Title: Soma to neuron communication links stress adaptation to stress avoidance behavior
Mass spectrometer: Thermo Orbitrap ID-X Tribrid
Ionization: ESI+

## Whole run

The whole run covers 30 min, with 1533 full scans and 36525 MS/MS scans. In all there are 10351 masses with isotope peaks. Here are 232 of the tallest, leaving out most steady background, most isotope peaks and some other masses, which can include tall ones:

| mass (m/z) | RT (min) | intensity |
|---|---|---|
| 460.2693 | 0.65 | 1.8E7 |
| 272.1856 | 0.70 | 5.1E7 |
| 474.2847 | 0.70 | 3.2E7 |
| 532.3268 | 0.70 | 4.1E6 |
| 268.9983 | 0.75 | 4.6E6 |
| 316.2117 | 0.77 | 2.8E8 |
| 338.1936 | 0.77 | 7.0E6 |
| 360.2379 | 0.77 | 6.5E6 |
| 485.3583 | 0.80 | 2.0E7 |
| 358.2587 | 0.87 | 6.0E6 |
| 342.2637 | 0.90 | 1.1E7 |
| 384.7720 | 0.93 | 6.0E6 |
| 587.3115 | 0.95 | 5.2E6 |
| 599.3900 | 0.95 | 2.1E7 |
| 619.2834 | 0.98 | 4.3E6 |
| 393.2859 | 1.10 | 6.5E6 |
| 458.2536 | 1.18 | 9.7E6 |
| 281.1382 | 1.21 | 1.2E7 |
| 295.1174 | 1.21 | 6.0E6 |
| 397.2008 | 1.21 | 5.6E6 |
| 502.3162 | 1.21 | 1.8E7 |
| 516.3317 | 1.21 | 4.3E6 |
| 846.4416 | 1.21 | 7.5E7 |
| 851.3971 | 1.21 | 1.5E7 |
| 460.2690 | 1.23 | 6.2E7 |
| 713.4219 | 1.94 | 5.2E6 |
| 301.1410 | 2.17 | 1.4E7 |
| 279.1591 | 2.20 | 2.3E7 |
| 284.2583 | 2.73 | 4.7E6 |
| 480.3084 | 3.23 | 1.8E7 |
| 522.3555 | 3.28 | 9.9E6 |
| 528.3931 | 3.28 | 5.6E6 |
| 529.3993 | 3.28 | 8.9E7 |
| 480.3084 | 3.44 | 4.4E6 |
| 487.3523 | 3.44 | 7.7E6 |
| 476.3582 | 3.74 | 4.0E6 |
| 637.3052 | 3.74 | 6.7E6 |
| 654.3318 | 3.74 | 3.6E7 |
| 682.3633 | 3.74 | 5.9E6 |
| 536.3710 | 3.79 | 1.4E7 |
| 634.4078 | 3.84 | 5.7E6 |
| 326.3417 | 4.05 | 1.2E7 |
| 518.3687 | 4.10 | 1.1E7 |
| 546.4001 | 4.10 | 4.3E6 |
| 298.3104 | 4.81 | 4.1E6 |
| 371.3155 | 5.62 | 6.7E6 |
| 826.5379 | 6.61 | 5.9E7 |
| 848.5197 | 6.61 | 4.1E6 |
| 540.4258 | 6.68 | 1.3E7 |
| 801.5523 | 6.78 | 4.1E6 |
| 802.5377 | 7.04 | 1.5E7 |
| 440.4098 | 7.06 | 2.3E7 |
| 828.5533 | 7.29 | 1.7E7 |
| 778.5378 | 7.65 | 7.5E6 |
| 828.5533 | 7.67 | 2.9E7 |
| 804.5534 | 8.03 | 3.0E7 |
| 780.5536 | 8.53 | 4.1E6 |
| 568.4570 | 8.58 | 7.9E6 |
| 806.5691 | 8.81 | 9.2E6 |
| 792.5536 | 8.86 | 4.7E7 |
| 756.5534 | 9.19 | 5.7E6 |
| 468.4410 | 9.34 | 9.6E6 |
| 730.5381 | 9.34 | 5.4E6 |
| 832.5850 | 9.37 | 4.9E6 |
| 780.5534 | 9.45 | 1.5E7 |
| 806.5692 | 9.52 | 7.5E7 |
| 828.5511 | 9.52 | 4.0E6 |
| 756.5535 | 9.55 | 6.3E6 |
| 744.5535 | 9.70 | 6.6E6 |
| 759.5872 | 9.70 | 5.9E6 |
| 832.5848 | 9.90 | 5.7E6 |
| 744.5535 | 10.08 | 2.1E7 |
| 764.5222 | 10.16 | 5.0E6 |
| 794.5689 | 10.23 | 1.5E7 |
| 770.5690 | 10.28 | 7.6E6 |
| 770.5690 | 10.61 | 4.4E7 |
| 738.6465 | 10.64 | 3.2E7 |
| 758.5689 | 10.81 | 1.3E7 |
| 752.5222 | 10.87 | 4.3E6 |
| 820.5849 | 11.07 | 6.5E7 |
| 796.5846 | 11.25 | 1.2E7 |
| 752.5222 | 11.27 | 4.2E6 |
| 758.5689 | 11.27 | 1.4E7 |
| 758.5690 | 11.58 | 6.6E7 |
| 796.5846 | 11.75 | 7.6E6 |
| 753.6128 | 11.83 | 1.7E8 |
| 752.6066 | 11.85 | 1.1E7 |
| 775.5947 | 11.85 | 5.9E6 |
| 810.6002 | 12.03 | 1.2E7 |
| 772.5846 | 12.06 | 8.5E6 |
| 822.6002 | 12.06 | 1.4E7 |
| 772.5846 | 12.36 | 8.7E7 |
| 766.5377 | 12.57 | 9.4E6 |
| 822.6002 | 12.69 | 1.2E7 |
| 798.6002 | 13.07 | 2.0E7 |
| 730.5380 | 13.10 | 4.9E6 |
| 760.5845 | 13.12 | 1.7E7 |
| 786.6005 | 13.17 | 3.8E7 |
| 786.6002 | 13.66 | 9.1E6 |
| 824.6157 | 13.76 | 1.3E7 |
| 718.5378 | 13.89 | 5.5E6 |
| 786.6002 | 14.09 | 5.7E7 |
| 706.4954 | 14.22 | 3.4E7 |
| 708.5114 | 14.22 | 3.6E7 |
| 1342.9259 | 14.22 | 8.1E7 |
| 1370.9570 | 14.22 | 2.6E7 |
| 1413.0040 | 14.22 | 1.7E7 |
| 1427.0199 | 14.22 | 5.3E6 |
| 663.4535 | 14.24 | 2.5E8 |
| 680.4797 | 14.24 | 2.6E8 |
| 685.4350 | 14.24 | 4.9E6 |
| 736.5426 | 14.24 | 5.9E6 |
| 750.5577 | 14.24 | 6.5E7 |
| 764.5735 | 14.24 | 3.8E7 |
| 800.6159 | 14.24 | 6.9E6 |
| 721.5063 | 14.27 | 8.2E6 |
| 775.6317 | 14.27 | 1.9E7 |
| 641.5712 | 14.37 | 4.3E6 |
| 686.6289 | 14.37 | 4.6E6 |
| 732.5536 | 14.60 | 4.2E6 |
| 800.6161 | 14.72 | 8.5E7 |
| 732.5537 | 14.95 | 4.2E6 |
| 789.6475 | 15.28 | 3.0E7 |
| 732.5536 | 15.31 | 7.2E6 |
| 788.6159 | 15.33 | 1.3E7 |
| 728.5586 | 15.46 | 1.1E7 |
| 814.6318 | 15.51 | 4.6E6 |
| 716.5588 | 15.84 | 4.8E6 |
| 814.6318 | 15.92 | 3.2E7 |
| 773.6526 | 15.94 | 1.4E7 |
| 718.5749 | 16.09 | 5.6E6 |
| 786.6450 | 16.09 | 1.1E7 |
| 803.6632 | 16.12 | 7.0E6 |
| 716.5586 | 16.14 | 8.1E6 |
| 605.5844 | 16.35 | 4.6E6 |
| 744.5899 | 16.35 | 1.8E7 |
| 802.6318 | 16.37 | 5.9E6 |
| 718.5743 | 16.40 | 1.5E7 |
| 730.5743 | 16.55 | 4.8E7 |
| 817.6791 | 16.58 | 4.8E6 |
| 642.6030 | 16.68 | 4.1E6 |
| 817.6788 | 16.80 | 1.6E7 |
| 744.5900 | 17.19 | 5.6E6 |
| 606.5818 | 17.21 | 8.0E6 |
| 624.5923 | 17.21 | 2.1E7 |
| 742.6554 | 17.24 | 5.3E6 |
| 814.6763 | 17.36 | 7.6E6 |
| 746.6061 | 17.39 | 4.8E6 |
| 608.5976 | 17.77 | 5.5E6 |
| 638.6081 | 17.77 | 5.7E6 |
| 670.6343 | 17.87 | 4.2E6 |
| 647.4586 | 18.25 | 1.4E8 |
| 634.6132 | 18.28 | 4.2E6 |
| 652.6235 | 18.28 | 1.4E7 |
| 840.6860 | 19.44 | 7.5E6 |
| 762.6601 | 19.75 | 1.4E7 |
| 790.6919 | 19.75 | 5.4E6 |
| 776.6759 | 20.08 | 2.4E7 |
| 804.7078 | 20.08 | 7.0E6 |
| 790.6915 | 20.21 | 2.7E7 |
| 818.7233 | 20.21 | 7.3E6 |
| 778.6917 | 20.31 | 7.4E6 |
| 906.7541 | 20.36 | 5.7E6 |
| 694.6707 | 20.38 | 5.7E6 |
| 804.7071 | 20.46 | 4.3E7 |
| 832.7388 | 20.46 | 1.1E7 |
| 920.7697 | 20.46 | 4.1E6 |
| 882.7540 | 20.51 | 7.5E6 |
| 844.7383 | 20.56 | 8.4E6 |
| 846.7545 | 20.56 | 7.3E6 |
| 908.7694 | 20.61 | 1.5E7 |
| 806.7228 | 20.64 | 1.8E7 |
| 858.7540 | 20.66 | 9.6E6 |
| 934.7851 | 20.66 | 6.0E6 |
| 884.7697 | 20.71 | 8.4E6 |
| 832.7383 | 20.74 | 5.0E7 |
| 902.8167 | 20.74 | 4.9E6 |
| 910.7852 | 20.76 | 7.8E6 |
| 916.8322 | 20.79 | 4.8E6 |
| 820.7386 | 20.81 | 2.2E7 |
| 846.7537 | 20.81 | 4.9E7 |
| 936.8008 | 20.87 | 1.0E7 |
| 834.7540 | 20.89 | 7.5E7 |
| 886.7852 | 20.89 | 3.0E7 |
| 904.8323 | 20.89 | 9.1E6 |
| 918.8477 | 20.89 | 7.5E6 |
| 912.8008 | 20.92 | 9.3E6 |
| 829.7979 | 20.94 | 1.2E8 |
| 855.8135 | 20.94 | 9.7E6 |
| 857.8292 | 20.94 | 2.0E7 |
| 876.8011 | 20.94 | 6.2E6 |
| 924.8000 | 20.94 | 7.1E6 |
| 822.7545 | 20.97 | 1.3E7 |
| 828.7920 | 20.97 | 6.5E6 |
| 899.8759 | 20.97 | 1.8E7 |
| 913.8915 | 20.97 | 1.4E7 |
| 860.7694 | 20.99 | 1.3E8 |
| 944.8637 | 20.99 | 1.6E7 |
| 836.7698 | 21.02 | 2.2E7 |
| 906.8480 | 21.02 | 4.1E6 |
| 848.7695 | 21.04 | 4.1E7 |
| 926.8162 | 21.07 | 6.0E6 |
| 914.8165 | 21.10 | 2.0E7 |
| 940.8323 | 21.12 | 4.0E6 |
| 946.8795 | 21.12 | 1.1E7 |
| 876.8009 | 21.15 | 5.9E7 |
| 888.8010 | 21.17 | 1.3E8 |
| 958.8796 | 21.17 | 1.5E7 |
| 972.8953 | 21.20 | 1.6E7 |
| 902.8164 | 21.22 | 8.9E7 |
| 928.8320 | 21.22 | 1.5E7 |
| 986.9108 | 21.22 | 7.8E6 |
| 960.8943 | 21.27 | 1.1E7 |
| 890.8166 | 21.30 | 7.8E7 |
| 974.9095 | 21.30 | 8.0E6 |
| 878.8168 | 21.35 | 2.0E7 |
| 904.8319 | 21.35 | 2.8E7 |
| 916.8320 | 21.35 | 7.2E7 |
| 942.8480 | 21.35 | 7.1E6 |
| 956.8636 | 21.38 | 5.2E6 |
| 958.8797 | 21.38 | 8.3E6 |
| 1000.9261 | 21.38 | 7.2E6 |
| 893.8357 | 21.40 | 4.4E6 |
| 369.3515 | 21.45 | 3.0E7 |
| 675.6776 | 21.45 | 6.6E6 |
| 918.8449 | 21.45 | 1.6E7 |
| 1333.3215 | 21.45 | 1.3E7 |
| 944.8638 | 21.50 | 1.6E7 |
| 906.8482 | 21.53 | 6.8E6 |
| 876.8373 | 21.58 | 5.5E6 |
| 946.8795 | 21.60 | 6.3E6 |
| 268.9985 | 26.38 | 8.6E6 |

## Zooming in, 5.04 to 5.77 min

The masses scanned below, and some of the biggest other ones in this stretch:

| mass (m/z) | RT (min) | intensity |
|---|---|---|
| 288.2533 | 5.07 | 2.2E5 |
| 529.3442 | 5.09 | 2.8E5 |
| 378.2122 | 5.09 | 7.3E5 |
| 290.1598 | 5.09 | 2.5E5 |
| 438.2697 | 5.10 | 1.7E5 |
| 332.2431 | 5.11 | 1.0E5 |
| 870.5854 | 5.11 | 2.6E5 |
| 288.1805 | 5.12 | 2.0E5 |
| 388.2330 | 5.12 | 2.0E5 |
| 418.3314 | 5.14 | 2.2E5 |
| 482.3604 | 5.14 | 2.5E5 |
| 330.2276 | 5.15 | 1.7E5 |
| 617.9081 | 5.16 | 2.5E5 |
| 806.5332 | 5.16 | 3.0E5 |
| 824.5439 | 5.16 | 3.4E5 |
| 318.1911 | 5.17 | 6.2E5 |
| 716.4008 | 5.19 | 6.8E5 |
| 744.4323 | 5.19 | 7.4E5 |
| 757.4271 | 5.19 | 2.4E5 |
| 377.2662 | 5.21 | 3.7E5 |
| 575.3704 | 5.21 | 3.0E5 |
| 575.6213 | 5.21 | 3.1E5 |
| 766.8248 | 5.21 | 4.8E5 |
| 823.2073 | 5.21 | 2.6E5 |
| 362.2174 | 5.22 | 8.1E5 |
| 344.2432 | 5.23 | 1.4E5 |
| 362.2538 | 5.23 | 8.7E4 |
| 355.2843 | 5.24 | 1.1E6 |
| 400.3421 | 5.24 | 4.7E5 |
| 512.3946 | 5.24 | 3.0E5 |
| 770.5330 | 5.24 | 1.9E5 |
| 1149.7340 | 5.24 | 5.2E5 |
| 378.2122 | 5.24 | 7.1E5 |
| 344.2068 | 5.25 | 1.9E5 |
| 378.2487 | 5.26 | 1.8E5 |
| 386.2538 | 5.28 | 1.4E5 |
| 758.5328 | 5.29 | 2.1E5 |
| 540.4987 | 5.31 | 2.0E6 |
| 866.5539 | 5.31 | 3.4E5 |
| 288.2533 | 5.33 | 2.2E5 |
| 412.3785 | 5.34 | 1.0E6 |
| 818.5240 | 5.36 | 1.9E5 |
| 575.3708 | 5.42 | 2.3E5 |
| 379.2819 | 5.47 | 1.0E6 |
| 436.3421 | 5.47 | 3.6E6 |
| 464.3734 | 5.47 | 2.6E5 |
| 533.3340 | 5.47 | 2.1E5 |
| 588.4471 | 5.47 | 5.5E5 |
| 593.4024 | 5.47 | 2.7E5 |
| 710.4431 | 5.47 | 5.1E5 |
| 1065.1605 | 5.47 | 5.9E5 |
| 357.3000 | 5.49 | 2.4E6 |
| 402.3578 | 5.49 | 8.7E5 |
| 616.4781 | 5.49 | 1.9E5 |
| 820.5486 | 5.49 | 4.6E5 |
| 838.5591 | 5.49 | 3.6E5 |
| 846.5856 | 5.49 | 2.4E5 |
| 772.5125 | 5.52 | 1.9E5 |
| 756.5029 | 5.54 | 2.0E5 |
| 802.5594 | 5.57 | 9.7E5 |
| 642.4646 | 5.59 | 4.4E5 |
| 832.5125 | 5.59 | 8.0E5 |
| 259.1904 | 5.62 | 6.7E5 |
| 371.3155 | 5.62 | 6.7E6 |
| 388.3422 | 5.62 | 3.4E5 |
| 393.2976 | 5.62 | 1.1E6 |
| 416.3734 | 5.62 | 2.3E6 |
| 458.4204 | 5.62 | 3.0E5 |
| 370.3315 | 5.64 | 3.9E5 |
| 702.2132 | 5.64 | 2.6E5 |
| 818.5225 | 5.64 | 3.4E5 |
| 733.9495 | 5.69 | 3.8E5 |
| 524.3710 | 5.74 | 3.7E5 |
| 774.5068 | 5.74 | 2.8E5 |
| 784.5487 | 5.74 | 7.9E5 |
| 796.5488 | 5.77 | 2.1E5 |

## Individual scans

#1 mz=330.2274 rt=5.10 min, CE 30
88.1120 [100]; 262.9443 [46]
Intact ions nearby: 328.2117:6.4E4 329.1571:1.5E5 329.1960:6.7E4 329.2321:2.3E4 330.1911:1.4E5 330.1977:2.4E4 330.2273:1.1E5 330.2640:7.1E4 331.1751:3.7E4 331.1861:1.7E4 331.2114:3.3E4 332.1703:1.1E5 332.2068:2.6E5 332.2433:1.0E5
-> Ion formula C17H32NO5+; adduct and structure open. This scan alone may not settle the call. The spectrum may be mixed.
Structure candidates for C17H28O5 [M+NH4]+, most likely first:
- Arteether, CCOC1OC2OC3(C)CCC4C(C)CCC(C1C)C24OO3 (0.23)
- other (0.77)
Peaks:
- 88.1120 = C5H14N+

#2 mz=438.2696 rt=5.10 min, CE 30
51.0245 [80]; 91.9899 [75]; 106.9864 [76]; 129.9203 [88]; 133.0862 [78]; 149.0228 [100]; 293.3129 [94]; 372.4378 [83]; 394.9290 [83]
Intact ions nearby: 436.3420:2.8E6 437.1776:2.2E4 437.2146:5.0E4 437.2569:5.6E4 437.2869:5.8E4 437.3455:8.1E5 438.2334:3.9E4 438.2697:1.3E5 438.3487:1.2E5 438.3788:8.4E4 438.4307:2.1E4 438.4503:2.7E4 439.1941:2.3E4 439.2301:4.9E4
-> Ion formula probably C20H40NO9+. Another ion of the same compound would help confirm this. Much of the strong signal is not assigned to this ion. The spectrum may be mixed.

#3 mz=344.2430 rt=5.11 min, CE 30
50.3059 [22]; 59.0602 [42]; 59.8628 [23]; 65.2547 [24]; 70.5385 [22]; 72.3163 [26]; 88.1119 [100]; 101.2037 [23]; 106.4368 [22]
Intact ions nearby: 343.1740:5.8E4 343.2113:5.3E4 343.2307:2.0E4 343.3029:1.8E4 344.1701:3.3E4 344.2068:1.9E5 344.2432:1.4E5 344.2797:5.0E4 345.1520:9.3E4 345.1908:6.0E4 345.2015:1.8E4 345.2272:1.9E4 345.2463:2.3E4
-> Ion formula probably C18H34NO5+. This scan alone may not settle the call. Much of the strong signal is not assigned to this ion. The spectrum may be mixed.

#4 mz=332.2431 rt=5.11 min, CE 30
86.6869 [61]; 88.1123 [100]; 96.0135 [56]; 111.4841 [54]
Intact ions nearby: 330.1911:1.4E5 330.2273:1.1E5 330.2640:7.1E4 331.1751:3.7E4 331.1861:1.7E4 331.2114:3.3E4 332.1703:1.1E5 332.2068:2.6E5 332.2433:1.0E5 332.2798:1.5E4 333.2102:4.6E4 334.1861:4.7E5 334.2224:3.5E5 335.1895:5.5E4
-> Ion formula probably C17H34NO5+. This scan alone may not settle the call. Much of the strong signal is not assigned to this ion. The spectrum may be mixed.

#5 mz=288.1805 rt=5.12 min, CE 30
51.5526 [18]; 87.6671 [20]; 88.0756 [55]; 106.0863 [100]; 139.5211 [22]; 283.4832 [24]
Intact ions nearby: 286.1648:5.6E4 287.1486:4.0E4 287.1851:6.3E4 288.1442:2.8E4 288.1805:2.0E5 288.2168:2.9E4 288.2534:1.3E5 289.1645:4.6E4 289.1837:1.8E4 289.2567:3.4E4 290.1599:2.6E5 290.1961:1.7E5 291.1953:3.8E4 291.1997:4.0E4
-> Ion formula C14H26NO5+; adduct and structure open.
Peaks:
- 106.0863 = C4H12NO2+
- 88.0756 = C4H10NO+

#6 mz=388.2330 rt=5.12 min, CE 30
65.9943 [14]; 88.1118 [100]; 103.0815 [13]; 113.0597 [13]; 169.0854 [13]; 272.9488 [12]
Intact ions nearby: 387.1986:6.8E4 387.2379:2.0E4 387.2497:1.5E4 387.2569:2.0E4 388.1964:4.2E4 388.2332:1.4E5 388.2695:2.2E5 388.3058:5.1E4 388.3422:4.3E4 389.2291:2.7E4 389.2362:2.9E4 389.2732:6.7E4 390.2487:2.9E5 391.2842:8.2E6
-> Ion formula probably C19H34NO7+. This scan alone may not settle the call. The spectrum may be mixed.
Peaks:
- 169.0854 = C9H13O3+
- 113.0597 = C6H9O2+
- 88.1118 = C5H14N+

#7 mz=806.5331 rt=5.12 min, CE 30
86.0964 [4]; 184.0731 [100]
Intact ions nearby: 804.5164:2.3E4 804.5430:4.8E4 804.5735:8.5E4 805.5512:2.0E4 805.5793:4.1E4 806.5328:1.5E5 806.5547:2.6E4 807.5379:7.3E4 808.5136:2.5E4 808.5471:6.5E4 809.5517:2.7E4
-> Ion formula probably C45H77NO9P+.
Peaks:
- 184.0731 = C5H15NO4P+
- 86.0964 = C5H12N+

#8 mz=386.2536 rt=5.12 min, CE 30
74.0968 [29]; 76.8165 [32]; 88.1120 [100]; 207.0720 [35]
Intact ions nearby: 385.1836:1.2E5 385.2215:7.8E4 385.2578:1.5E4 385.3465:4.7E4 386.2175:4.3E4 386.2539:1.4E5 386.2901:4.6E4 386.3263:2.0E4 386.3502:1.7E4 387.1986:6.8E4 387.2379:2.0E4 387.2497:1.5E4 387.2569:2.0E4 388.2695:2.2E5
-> Ion formula probably C20H36NO6+. This scan alone may not settle the call.
Peaks:
- 88.1120 = C5H14N+
- 74.0968 = C4H12N+

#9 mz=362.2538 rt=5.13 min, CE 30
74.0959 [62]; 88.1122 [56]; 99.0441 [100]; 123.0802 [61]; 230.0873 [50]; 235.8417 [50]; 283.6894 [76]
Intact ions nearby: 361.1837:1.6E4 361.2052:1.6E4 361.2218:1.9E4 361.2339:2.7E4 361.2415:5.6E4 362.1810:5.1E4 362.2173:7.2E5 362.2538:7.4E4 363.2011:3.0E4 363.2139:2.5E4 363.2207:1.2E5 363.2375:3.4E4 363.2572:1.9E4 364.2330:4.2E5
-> Ion formula probably C18H36NO6+. This scan alone may not settle the call. The spectrum may be mixed.
Peaks:
- 123.0802 = C8H11O+
- 99.0441 = C5H7O2+
- 88.1122 = C5H14N+
- 74.0959 = C4H12N+

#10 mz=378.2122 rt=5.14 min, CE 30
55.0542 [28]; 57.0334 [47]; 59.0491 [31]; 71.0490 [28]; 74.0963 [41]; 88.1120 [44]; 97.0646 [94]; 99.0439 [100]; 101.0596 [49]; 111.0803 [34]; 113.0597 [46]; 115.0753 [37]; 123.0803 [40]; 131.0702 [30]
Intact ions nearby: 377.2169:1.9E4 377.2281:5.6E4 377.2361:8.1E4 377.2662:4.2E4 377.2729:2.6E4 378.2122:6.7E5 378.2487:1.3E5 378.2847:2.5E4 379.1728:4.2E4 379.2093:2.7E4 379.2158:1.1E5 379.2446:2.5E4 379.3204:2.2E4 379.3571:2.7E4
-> Ion formula C17H32NO8+; adduct and structure open.
Peaks:
- 131.0702 = C6H11O3+
- 123.0803 = C8H11O+
- 115.0753 = C6H11O2+
- 113.0597 = C6H9O2+
- 111.0803 = C7H11O+
- 101.0596 = C5H9O2+
- 99.0439 = C5H7O2+
- 97.0646 = C6H9O+
- 71.0490 = C4H7O+
- 59.0491 = C3H7O+
- 57.0334 = C3H5O+
- 55.0542 = C4H7+

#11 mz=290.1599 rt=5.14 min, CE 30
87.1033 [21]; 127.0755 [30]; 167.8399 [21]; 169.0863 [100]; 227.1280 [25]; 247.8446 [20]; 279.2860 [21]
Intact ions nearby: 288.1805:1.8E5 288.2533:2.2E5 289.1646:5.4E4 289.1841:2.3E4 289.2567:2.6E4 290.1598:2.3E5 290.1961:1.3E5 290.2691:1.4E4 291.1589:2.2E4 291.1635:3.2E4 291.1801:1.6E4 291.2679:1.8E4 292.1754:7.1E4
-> Ion formula C13H24NO6+; adduct and structure open.
Peaks:
- 227.1280 = C12H19O4+ (loss of CH5NO2)
- 169.0863 = C9H13O3+
- 127.0755 = C7H11O2+

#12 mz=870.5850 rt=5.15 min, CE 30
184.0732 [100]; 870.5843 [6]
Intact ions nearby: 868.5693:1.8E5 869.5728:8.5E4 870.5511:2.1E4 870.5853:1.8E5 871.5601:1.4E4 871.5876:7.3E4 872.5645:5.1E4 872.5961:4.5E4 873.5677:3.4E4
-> Ion formula probably C47H85NO11P+. Another ion of the same compound would help confirm this.
Peaks:
- 870.5843 = precursor
- 184.0732 = C5H15NO4P+

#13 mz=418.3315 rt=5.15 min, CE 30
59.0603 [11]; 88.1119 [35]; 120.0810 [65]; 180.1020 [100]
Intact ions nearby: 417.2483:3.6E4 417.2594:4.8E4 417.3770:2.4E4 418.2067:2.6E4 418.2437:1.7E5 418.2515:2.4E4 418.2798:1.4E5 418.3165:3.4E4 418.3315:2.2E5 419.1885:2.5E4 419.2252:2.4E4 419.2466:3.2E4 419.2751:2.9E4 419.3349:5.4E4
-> Likely formula C26H43NO3 ([M+H]+, ion C26H44NO3+). Class: Carboxylic acids and derivatives. The spectrum may be mixed.
Structure candidates for C26H43NO3 [M+H]+, most likely first:
- Phe-C17:0, CCCCCCCCCCCCCCCCC(=O)NC(Cc1ccccc1)C(=O)O (in silico) (0.08)
- methyl (2S)-2-(hexadecanoylamino)-3-phenylpropanoate, CCCCCCCCCCCCCCCC(=O)NC(Cc1ccccc1)C(=O)OC (in silico) (0.04)
- 3-(hexadecanoylamino)-4-phenylbutanoic acid, CCCCCCCCCCCCCCCC(=O)NC(CC(=O)O)Cc1ccccc1 (0.03)
- other (0.85)
Peaks:
- 180.1020 = C10H14NO2+
- 120.0810 = C8H10N+
- 88.1119 = C5H14N+

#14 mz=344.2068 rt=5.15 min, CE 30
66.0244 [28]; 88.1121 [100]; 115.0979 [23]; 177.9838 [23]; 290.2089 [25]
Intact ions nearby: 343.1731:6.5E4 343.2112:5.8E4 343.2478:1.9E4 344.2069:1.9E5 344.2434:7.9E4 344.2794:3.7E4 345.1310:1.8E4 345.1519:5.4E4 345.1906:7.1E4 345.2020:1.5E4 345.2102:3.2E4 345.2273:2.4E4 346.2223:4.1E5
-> Ion formula C17H30NO6+; adduct and structure open. Another ion of the same compound would help confirm this.
Peaks:
- 88.1121 = C5H14N+

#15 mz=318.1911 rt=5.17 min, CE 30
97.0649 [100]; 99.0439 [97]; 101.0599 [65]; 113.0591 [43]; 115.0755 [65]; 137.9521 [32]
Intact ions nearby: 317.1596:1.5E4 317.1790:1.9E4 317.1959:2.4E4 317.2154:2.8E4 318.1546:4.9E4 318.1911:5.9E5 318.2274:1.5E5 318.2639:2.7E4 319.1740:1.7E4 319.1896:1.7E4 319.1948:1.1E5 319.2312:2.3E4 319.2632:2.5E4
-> Likely formula C15H24O6 ([M+NH4]+, ion C15H28NO6+).
Peaks:
- 115.0755 = C6H11O2+
- 113.0591 = C6H9O2+
- 101.0599 = C5H9O2+
- 99.0439 = C5H7O2+
- 97.0649 = C6H9O+

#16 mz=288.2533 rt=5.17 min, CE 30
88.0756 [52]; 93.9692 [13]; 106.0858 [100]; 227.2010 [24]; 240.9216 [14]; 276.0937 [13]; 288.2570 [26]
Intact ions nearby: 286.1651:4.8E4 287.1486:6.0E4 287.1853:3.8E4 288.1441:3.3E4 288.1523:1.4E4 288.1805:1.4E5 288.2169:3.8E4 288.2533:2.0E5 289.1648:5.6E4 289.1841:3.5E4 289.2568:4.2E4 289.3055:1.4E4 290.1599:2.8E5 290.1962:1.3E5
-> Lauryl diethanolamide, CCCCCCCCCCCC(=O)N(CCO)CCO or a close isomer (C16H33NO3, [M+H]+).
Structure candidates for C16H33NO3 [M+H]+, most likely first:
- Lauryl diethanolamide, CCCCCCCCCCCC(=O)N(CCO)CCO (0.16)
- other (0.84)
Peaks:
- 227.2010 = C14H27O2+ (loss of C2H7NO)
- 106.0858 = C4H12NO2+
- 88.0756 = C4H10NO+

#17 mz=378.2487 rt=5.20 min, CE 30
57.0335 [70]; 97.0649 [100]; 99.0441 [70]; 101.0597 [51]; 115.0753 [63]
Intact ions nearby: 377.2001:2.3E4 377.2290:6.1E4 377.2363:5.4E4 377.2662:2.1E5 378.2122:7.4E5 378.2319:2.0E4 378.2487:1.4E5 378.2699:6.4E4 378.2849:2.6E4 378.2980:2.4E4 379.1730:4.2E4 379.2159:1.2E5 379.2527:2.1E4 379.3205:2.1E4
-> Ion formula C18H36NO7+; adduct and structure open.
Peaks:
- 115.0753 = C6H11O2+
- 101.0597 = C5H9O2+
- 99.0441 = C5H7O2+
- 97.0649 = C6H9O+
- 57.0335 = C3H5O+

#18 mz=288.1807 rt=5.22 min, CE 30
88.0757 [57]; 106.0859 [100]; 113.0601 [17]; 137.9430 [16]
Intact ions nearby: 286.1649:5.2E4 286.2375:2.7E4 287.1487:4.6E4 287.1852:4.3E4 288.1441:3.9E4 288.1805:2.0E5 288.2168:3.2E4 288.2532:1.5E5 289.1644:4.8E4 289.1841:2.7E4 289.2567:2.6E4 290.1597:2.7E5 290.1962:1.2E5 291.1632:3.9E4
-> Ion formula C14H26NO5+; adduct and structure open.
Peaks:
- 113.0601 = C6H9O2+
- 106.0859 = C4H12NO2+
- 88.0757 = C4H10NO+

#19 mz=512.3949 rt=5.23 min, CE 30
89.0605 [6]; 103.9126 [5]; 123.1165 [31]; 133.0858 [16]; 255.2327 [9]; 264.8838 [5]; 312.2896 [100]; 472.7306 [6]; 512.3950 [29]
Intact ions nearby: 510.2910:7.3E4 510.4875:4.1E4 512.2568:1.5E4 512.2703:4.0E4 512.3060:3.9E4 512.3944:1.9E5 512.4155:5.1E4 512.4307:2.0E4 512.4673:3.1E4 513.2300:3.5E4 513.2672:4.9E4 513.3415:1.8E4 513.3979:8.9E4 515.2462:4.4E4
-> Likely formula C29H53NO6 ([M+H]+, ion C29H54NO6+). The spectrum may be mixed.
Structure candidates for C29H53NO6 [M+H]+, most likely first:
- CCCCCCCCCCCCCC(=O)OCCN1C(C)(C)CC(OC(=O)CCC(=O)O)CC1(C)C (in silico) (0.17)
- other (0.83)
Peaks:
- 512.3950 = precursor
- 312.2896 = C19H38NO2+
- 123.1165 = C9H15+

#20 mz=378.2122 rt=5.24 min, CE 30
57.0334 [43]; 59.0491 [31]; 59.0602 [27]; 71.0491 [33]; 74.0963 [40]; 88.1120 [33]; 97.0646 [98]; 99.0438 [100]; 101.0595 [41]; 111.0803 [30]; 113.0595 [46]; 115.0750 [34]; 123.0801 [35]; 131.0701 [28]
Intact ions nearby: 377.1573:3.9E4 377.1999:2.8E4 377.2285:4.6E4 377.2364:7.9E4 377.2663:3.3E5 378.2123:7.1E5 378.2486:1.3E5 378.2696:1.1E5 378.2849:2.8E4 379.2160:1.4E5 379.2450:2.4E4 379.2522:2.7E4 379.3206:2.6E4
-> Ion formula C17H32NO8+; adduct and structure open.
Peaks:
- 131.0701 = C6H11O3+
- 123.0801 = C8H11O+
- 115.0750 = C6H11O2+
- 113.0595 = C6H9O2+
- 111.0803 = C7H11O+
- 101.0595 = C5H9O2+
- 99.0438 = C5H7O2+
- 97.0646 = C6H9O+
- 71.0491 = C4H7O+
- 59.0491 = C3H7O+
- 57.0334 = C3H5O+

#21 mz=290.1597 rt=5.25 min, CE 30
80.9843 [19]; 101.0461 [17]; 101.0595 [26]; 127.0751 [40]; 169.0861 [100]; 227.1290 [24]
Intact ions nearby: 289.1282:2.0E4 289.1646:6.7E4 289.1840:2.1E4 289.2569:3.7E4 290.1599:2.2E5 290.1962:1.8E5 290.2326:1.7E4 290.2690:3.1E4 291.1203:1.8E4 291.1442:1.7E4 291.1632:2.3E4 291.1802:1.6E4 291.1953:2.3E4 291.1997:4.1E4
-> Ion formula C13H24NO6+; adduct and structure open.
Peaks:
- 169.0861 = C9H13O3+
- 127.0751 = C7H11O2+
- 101.0595 = C5H9O2+

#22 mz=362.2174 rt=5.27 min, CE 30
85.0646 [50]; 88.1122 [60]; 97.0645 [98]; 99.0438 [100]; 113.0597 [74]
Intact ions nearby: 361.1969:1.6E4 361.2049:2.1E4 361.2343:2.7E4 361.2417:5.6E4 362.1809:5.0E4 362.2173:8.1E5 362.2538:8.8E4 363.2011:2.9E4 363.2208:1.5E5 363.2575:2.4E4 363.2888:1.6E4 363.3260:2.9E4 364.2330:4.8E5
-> Ion formula probably C17H32NO7+.
Peaks:
- 113.0597 = C6H9O2+
- 99.0438 = C5H7O2+
- 97.0645 = C6H9O+
- 85.0646 = C5H9O+

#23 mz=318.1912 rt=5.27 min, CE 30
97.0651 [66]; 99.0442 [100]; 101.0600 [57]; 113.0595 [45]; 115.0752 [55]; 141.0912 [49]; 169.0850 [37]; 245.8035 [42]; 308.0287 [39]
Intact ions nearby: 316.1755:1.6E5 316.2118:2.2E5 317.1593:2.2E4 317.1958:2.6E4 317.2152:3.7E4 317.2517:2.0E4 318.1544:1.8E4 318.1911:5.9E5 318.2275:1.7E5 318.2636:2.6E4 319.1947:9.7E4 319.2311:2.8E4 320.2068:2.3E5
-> Ion formula probably C15H28NO6+.
Peaks:
- 169.0850 = C9H13O3+
- 141.0912 = C8H13O2+
- 115.0752 = C6H11O2+
- 113.0595 = C6H9O2+
- 101.0600 = C5H9O2+
- 99.0442 = C5H7O2+
- 97.0651 = C6H9O+

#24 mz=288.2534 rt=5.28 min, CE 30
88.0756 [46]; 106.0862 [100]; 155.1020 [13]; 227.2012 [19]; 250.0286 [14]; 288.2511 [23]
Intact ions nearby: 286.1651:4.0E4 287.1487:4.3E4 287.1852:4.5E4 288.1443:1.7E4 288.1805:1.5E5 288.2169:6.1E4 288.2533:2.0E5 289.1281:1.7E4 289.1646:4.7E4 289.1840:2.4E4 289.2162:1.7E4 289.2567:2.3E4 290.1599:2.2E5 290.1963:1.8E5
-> Lauryl diethanolamide, CCCCCCCCCCCC(=O)N(CCO)CCO or a close isomer (C16H33NO3, [M+H]+).
Structure candidates for C16H33NO3 [M+H]+, most likely first:
- Lauryl diethanolamide, CCCCCCCCCCCC(=O)N(CCO)CCO (0.16)
- other (0.84)
Peaks:
- 288.2511 = precursor
- 227.2012 = C14H27O2+ (loss of C2H7NO)
- 106.0862 = C4H12NO2+
- 88.0756 = C4H10NO+

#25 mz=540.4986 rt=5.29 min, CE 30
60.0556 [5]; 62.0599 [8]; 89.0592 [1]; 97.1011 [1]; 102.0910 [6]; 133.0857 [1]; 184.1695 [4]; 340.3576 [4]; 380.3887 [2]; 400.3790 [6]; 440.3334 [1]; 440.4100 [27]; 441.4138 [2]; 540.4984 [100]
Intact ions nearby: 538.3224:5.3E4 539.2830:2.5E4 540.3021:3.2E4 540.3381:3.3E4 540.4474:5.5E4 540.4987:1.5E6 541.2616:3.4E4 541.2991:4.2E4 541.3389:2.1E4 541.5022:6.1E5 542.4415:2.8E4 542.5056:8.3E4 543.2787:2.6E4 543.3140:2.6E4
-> Ion formula probably C33H66NO4+.
Peaks:
- 540.4984 = precursor
- 440.4100 = C27H54NO3+
- 400.3790 = C24H50NO3+
- 380.3887 = C25H50NO+
- 340.3576 = C22H46NO+
- 184.1695 = C11H22NO+
- 102.0910 = C5H12NO+
- 97.1011 = C7H13+
- 62.0599 = C2H8NO+

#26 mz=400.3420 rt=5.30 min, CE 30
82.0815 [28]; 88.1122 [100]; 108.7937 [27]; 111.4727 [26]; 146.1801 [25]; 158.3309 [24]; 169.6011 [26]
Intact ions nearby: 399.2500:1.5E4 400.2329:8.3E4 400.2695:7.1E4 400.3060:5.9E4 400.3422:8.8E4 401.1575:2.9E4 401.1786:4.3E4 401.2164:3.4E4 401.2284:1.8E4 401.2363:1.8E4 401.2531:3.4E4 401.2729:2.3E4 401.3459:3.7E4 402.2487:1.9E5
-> Ion formula C23H46NO4+; adduct and structure open. Much of the strong signal is not assigned to this ion. The spectrum may be mixed.

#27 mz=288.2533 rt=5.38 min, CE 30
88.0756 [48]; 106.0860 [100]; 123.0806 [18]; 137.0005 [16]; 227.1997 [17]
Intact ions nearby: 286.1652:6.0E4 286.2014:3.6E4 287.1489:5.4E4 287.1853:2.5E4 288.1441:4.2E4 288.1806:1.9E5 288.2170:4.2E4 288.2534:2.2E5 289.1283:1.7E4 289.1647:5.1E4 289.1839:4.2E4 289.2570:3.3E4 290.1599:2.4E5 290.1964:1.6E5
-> Lauryl diethanolamide, CCCCCCCCCCCC(=O)N(CCO)CCO or a close isomer (C16H33NO3, [M+H]+). Class: Fatty Acyls.
Structure candidates for C16H33NO3 [M+H]+, most likely first:
- Lauryl diethanolamide, CCCCCCCCCCCC(=O)N(CCO)CCO (0.16)
- other (0.84)
Peaks:
- 227.1997 = C14H27O2+ (loss of C2H7NO)
- 123.0806 = C8H11O+
- 106.0860 = C4H12NO2+
- 88.0756 = C4H10NO+

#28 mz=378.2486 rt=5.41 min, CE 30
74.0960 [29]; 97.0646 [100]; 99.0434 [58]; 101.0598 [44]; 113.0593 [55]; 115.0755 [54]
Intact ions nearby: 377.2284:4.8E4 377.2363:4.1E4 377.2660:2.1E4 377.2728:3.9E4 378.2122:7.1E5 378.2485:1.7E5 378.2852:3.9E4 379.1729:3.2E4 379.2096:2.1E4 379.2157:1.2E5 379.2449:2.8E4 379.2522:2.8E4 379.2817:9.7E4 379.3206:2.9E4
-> Ion formula C18H36NO7+; adduct and structure open.
Peaks:
- 115.0755 = C6H11O2+
- 113.0593 = C6H9O2+
- 101.0598 = C5H9O2+
- 99.0434 = C5H7O2+
- 97.0646 = C6H9O+

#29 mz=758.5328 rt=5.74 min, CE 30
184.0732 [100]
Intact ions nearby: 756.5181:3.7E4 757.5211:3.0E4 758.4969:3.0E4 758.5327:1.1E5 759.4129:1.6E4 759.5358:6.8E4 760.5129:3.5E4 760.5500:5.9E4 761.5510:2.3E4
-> Ion formula probably C41H77NO9P+.
Peaks:
- 184.0732 = C5H15NO4P+

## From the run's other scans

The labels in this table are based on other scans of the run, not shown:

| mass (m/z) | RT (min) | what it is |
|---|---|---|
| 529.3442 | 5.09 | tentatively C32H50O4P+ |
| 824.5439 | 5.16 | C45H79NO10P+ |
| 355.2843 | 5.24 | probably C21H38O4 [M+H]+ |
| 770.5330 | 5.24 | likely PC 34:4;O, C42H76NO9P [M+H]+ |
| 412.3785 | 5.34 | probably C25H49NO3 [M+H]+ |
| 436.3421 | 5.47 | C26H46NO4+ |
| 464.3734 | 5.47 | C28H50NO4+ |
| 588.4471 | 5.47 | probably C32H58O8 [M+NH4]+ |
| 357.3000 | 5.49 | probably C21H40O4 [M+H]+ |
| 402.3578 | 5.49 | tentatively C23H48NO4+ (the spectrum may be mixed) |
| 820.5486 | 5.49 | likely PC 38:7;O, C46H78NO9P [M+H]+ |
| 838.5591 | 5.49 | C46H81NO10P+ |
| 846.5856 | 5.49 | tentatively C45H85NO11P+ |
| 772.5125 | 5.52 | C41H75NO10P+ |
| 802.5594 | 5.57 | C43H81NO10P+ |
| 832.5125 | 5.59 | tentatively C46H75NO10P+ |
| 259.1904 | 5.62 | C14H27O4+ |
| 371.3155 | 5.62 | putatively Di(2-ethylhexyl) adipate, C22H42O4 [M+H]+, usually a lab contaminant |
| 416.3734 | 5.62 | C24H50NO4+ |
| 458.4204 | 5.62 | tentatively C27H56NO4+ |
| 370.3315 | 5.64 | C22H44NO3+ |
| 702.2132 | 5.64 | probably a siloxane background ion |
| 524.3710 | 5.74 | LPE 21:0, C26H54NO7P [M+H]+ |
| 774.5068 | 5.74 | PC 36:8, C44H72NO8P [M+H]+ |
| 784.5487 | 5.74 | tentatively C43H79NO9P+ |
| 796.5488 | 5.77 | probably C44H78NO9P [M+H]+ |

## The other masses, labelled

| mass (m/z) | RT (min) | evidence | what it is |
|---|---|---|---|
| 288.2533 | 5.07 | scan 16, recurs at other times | Lauryl diethanolamide or an isomer, C16H33NO3 [M+H]+, usually a lab contaminant (perhaps background, or a peak's tail) |
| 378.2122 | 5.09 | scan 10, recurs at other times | C17H32NO8+ (perhaps background, or a peak's tail) |
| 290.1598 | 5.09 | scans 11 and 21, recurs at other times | C13H24NO6+ (perhaps background, or a peak's tail) |
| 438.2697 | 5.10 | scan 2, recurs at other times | tentatively C20H40NO9+ (the spectrum may be mixed) (perhaps background, or a peak's tail) |
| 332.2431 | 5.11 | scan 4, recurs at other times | tentatively C17H34NO5+ (the spectrum may be mixed) (perhaps background, or a peak's tail) |
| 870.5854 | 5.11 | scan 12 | tentatively C47H85NO11P+ |
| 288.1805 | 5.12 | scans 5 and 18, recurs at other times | C14H26NO5+ (perhaps background, or a peak's tail) |
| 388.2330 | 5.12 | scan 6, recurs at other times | tentatively C19H34NO7+ (the spectrum may be mixed) (perhaps background, or a peak's tail) |
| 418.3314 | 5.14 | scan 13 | probably C26H43NO3 [M+H]+ (the spectrum may be mixed) |
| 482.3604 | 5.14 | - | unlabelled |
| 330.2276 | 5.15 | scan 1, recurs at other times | probably C17H32NO5+ (the spectrum may be mixed) (perhaps background, or a peak's tail) |
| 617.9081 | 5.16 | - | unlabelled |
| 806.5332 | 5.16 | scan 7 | tentatively C45H77NO9P+ |
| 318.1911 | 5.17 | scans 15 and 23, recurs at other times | probably C15H24O6 [M+NH4]+ (perhaps background, or a peak's tail) |
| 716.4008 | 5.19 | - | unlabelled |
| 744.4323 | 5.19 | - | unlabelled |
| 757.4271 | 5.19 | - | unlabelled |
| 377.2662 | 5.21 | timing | probably [M+Na]+ of the molecule that gives 355.2843 (C21H38O4) |
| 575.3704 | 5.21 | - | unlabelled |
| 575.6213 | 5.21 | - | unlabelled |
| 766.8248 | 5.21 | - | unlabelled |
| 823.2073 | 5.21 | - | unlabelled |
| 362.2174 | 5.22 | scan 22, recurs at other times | tentatively C17H32NO7+ (perhaps background, or a peak's tail) |
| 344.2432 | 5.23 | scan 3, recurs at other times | tentatively C18H34NO5+ (the spectrum may be mixed) (perhaps background, or a peak's tail) |
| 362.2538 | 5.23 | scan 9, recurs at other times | tentatively C18H36NO6+ (the spectrum may be mixed) (perhaps background, or a peak's tail) |
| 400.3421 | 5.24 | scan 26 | probably C23H46NO4+ (the spectrum may be mixed) |
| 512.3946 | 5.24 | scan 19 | probably C29H53NO6 [M+H]+ (the spectrum may be mixed) |
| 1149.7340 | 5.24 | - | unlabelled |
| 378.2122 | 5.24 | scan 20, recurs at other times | C17H32NO8+ (perhaps background, or a peak's tail) |
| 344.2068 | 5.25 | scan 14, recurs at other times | probably C17H30NO6+ (perhaps background, or a peak's tail) |
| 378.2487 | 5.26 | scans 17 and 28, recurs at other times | C18H36NO7+ (perhaps background, or a peak's tail) |
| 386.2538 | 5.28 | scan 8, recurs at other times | tentatively C20H36NO6+ (perhaps background, or a peak's tail) |
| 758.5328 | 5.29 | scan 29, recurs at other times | tentatively C41H77NO9P+ (perhaps background, or a peak's tail) |
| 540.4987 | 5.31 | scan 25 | tentatively C33H66NO4+ |
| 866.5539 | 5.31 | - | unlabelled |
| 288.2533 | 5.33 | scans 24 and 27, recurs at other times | Lauryl diethanolamide or an isomer, C16H33NO3 [M+H]+, usually a lab contaminant (perhaps background, or a peak's tail) |
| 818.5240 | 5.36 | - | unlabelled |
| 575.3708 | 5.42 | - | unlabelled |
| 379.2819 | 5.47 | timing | probably [M+Na]+ of the molecule that gives 357.3000 (C21H40O4) |
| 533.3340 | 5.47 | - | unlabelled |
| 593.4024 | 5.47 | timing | probably [M+Na]+ of the molecule that gives 588.4471 (C32H58O8) |
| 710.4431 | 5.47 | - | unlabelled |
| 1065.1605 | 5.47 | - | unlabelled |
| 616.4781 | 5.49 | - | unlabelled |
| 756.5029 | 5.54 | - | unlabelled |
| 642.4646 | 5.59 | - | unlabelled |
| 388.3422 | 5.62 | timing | probably [M+NH4]+ of the molecule that gives 371.3155 (putatively Di(2-ethylhexyl) adipate), usually a lab contaminant |
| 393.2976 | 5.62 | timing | probably [M+Na]+ of the molecule that gives 371.3155 (putatively Di(2-ethylhexyl) adipate), usually a lab contaminant |
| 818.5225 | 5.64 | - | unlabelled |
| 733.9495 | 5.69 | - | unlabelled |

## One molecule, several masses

- At 5.24 min, 2 masses probably come from one molecule, C21H38O4: 355.2843 [M+H]+ and 377.2662 [M+Na]+.
- At 5.47 min, 2 masses probably come from one molecule, C32H58O8: 588.4471 [M+NH4]+ and 593.4024 [M+Na]+.
- At 5.49 min, 2 masses probably come from one molecule, C21H40O4: 357.3000 [M+H]+ and 379.2819 [M+Na]+.
- At 5.62 min, 3 masses probably come from one molecule, putatively Di(2-ethylhexyl) adipate (C22H42O4), usually a lab contaminant: 371.3155 [M+H]+, 393.2976 [M+Na]+ and 388.3422 [M+NH4]+.